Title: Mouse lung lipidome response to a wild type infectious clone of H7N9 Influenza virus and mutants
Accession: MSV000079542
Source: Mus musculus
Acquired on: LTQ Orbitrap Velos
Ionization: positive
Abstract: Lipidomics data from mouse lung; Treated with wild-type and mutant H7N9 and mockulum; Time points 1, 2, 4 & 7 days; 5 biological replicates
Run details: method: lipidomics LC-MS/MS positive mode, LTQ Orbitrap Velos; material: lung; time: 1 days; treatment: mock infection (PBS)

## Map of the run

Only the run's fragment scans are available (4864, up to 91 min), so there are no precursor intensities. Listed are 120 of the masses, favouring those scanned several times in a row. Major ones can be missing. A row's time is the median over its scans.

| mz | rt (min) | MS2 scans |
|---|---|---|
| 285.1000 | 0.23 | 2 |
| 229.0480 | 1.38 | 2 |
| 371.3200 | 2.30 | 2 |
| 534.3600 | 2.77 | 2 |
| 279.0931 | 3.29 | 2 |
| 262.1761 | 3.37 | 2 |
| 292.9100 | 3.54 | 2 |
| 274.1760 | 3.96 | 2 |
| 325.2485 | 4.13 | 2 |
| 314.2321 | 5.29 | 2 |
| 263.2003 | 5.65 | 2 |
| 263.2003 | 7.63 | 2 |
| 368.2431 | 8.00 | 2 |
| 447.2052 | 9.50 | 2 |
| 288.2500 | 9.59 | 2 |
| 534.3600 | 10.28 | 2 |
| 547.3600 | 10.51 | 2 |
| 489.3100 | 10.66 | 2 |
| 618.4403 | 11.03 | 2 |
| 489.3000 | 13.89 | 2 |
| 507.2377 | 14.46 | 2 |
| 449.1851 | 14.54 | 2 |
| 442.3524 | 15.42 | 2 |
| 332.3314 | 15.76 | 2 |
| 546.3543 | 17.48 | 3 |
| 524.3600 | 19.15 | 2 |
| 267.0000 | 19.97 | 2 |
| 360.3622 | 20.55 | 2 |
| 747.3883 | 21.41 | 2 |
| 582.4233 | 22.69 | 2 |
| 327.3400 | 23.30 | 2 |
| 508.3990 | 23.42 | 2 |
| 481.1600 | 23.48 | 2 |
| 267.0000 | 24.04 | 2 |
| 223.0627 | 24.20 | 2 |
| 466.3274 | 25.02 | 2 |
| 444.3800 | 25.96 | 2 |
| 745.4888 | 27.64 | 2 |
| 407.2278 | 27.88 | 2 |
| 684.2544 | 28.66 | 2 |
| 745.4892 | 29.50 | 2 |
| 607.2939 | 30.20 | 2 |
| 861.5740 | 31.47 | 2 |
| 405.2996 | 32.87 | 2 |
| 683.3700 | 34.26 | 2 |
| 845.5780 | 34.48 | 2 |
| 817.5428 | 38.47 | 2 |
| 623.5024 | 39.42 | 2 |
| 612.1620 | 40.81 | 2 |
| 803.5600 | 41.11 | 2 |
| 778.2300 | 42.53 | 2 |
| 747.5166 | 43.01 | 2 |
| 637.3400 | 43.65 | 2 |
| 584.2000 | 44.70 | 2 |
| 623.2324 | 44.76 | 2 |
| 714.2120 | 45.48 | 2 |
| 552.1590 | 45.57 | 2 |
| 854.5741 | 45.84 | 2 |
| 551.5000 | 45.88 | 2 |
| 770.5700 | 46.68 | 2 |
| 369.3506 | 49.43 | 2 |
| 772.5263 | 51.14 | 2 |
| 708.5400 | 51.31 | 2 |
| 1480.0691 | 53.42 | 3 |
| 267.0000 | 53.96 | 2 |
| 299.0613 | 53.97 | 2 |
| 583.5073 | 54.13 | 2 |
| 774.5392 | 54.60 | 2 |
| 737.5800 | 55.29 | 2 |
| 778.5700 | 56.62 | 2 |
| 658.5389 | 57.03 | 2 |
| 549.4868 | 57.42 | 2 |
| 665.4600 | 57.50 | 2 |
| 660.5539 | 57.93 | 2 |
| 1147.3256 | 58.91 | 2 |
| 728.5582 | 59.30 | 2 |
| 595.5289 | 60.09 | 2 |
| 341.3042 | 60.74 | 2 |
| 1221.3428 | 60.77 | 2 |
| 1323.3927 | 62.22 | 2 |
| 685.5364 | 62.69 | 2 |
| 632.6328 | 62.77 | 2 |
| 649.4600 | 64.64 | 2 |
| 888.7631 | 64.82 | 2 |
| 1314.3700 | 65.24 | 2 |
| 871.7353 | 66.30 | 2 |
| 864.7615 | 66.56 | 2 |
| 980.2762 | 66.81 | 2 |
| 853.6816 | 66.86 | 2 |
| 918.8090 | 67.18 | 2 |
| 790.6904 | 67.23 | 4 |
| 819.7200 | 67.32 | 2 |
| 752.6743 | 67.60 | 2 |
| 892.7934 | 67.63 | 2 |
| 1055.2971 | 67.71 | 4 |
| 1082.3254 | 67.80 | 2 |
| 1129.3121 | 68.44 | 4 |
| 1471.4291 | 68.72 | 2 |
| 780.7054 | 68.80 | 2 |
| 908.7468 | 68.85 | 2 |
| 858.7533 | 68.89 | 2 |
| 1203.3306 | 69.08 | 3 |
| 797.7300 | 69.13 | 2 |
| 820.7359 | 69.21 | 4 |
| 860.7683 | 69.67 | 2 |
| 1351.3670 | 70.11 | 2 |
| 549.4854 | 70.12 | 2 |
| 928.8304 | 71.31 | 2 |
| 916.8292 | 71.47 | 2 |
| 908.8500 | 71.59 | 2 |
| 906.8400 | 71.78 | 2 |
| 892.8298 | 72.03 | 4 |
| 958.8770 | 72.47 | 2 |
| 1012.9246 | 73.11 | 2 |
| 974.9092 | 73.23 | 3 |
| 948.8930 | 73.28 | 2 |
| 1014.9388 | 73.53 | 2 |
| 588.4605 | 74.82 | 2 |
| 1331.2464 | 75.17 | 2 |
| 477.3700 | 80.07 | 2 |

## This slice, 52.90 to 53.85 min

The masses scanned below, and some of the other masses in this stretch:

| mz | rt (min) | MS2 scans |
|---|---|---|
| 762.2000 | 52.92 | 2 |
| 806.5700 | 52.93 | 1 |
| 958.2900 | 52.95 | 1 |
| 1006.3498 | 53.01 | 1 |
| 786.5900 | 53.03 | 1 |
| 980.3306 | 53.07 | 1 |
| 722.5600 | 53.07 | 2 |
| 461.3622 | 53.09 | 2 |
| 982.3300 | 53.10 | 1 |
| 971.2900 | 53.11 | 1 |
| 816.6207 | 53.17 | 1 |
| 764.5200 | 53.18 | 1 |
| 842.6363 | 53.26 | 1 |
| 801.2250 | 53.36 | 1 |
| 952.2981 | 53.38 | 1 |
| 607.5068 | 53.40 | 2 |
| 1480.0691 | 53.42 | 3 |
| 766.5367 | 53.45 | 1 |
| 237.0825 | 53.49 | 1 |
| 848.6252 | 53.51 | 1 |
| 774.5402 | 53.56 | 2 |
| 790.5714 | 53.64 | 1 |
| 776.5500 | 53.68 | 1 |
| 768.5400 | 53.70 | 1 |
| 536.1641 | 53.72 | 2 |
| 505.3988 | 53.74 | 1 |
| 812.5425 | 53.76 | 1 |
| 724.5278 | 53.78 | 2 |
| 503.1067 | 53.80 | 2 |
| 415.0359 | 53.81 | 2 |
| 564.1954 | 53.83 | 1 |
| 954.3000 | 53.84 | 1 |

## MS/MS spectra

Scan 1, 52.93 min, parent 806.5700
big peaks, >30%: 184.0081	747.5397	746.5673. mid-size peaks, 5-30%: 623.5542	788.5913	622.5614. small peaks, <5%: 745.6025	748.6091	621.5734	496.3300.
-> Tentative composition C46H81NO8P+. A better scan would help confirm this.

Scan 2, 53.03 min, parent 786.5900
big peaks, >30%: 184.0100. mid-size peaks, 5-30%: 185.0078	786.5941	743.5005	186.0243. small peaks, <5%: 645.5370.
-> Tentative composition C44H83NO8P+. What was isolated is the M+2 isotope of that ion.

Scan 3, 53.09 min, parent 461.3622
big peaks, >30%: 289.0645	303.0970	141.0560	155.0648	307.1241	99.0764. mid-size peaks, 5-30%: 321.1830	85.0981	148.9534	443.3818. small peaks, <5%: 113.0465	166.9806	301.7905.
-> Tentative composition C29H49O4+. A better scan would help confirm this. Much of the strong signal is not assigned to this ion.

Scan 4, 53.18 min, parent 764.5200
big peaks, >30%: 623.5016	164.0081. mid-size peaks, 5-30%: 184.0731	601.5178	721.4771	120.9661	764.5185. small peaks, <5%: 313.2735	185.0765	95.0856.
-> Ion formula C41H76NNaO8P+; adduct and structure open. Estimated probability 0.98. Likely class: Glycerophospholipids.
Peaks:
m/z 164.0081 C2H8NNaO4P+
m/z 721.4771 C39H71NaO8P+ (loss of C2H5N)
m/z 764.5185 C41H76NNaO8P+ (precursor)

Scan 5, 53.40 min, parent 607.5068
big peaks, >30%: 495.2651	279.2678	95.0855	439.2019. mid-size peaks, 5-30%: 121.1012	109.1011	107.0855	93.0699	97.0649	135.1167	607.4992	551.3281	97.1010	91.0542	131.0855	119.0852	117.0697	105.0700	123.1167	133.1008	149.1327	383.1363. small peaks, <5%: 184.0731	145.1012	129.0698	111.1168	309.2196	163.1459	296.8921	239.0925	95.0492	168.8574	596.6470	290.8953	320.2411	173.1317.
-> Low-mass fragments fit 149.1327 C11H17+, 135.1167 C10H15+, 133.1008 C10H13+, 131.0855 C10H11+, 123.1167 C9H15+, 121.1012 C9H13+, 119.0852 C9H11+, 117.0697 C9H9+, 109.1011 C8H13+, 107.0855 C8H11+, 105.0700 C8H9+, 97.1010 C7H13+, 97.0649 C6H9O+, 95.0855 C7H11+, 93.0699 C7H9+, 91.0542 C7H7+. No formula scored well. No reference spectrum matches.

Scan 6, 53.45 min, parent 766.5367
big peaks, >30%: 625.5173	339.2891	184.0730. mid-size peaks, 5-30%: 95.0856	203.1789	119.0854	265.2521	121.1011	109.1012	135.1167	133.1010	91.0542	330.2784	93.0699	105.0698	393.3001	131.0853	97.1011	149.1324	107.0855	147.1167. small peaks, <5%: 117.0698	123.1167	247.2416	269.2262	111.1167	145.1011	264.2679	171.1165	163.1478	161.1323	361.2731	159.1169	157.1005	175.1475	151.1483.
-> Ion formula C43H77NO8P+; adduct and structure open. Estimated probability 1.00. Likely class: Glycerophospholipids.
Peaks:
m/z 91.0542 C7H7+
m/z 93.0699 C7H9+
m/z 95.0856 C7H11+
m/z 97.1011 C7H13+
m/z 105.0698 C8H9+
m/z 107.0855 C8H11+
m/z 109.1012 C8H13+
m/z 117.0698 C9H9+
m/z 119.0854 C9H11+
m/z 121.1011 C9H13+
m/z 123.1167 C9H15+
m/z 131.0853 C10H11+
m/z 133.1010 C10H13+
m/z 135.1167 C10H15+
m/z 147.1167 C11H15+
m/z 149.1324 C11H17+
m/z 184.0730 C5H15NO4P+
m/z 203.1789 C15H23+
m/z 247.2416 C18H31+
m/z 265.2521 C18H33O+
m/z 269.2262 C20H29+
m/z 330.2784 C22H36NO+
m/z 339.2891 C21H39O3+
m/z 393.3001 C24H41O4+

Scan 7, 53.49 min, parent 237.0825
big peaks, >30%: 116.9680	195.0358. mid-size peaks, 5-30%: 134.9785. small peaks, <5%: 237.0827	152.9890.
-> Likely inorganic or metal-containing ion. Estimated probability 0.93.

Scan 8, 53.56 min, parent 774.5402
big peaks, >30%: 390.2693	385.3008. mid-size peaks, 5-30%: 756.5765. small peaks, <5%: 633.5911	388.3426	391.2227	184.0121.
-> Ion formula C45H77NO7P+; adduct and structure open. Estimated probability 0.98. Likely class: Glycerophospholipids. A better scan would help confirm this.

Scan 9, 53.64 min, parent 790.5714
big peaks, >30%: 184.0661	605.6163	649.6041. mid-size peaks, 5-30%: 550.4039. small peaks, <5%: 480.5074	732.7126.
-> Tentative composition C44H82NNaO7P+. Another ion of the same compound would help confirm this.

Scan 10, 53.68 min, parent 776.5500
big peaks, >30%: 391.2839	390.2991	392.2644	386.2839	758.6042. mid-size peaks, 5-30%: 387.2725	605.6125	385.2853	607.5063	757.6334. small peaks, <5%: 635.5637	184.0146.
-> Tentative composition C45H77NO7P+. What was isolated is the M+2 isotope of that ion. Estimated probability 0.78.

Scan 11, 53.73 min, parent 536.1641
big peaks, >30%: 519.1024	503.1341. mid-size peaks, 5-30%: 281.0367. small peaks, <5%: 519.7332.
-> Likely siloxane background ion. A better scan would help confirm this. Estimated probability 0.93.

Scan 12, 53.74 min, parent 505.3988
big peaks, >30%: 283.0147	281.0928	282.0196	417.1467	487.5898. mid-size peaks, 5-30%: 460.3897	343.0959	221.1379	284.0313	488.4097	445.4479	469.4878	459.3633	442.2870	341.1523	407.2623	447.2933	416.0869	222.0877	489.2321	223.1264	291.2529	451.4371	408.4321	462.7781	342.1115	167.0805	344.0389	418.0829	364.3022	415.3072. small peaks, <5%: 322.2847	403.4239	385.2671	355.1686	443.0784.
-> Likely siloxane background ion. A better scan would help confirm this. Estimated probability 0.93.

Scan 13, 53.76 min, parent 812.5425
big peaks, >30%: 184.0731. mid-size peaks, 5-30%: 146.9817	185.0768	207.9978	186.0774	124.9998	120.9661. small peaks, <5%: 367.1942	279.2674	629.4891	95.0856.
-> Lipid PS 38:4 (C44H78NO10P, [M+H]+); chains and positions are not fixed. Estimated probability 0.93.
Peaks:
m/z 124.9998 C2H6O4P+
m/z 184.0731 C5H15NO4P+
m/z 279.2674 C19H35O+

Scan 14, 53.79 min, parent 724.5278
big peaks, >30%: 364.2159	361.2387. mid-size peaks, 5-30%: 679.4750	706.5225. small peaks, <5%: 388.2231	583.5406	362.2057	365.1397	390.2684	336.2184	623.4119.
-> A weak lead: PE 36:3, C41H76NO8P, [M+H-H2O]+. Estimated probability 0.54.
Peaks:
m/z 361.2387 C22H33O4+
m/z 364.2159 C21H33O3P+•
m/z 388.2231 C19H35NO5P+

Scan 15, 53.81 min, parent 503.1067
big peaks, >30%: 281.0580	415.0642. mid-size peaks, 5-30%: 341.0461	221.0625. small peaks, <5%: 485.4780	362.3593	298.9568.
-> Likely siloxane background ion. A better scan would help confirm this. Estimated probability 0.93.

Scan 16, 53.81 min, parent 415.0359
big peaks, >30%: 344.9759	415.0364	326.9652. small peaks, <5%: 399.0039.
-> Likely inorganic or metal-containing ion. Estimated probability 0.80.

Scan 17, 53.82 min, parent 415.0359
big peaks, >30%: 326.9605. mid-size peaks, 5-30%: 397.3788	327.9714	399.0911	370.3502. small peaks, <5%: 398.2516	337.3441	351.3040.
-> Likely inorganic or metal-containing ion. A better scan would help confirm this. Estimated probability 0.78.

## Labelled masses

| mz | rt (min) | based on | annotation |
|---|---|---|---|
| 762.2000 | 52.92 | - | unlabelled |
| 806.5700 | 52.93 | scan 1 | tentatively C46H81NO8P+ |
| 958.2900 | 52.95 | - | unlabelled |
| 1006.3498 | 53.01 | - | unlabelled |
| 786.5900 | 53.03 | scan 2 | perhaps an isotope peak of C44H83NO8P+ |
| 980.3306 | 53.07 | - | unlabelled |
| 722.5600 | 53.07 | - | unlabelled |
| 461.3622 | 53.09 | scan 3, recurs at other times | tentatively C29H49O4+ (the spectrum may be mixed) (perhaps background, or a peak's tail) |
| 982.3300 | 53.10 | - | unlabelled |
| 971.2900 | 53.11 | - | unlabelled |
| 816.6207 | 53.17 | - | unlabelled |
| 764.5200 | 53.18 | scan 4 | C41H76NNaO8P+ |
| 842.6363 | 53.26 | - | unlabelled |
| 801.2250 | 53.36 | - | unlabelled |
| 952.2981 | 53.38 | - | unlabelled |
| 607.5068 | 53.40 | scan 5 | unlabelled |
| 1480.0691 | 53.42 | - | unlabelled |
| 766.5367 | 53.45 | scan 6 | C43H77NO8P+ |
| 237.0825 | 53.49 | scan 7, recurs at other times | probably an inorganic or metal-containing ion (perhaps background, or a peak's tail) |
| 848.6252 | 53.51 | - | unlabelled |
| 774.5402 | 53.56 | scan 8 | probably C45H77NO7P+ |
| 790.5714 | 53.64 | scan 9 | tentatively C44H82NNaO7P+ |
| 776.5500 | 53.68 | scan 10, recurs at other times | perhaps an isotope peak of C45H77NO7P+ (perhaps background, or a peak's tail) |
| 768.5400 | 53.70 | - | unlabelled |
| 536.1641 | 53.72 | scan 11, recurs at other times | probably a siloxane background ion (perhaps background, or a peak's tail) |
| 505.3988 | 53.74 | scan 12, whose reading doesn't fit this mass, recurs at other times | unlabelled (perhaps background, or a peak's tail) |
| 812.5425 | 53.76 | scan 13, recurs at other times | PS 38:4, C44H78NO10P [M+H]+ (perhaps background, or a peak's tail) |
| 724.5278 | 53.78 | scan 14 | tentatively PE 36:3, C41H76NO8P [M+H-H2O]+ |
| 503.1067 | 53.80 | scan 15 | probably a siloxane background ion |
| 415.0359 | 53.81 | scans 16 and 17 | probably an inorganic or metal-containing ion |
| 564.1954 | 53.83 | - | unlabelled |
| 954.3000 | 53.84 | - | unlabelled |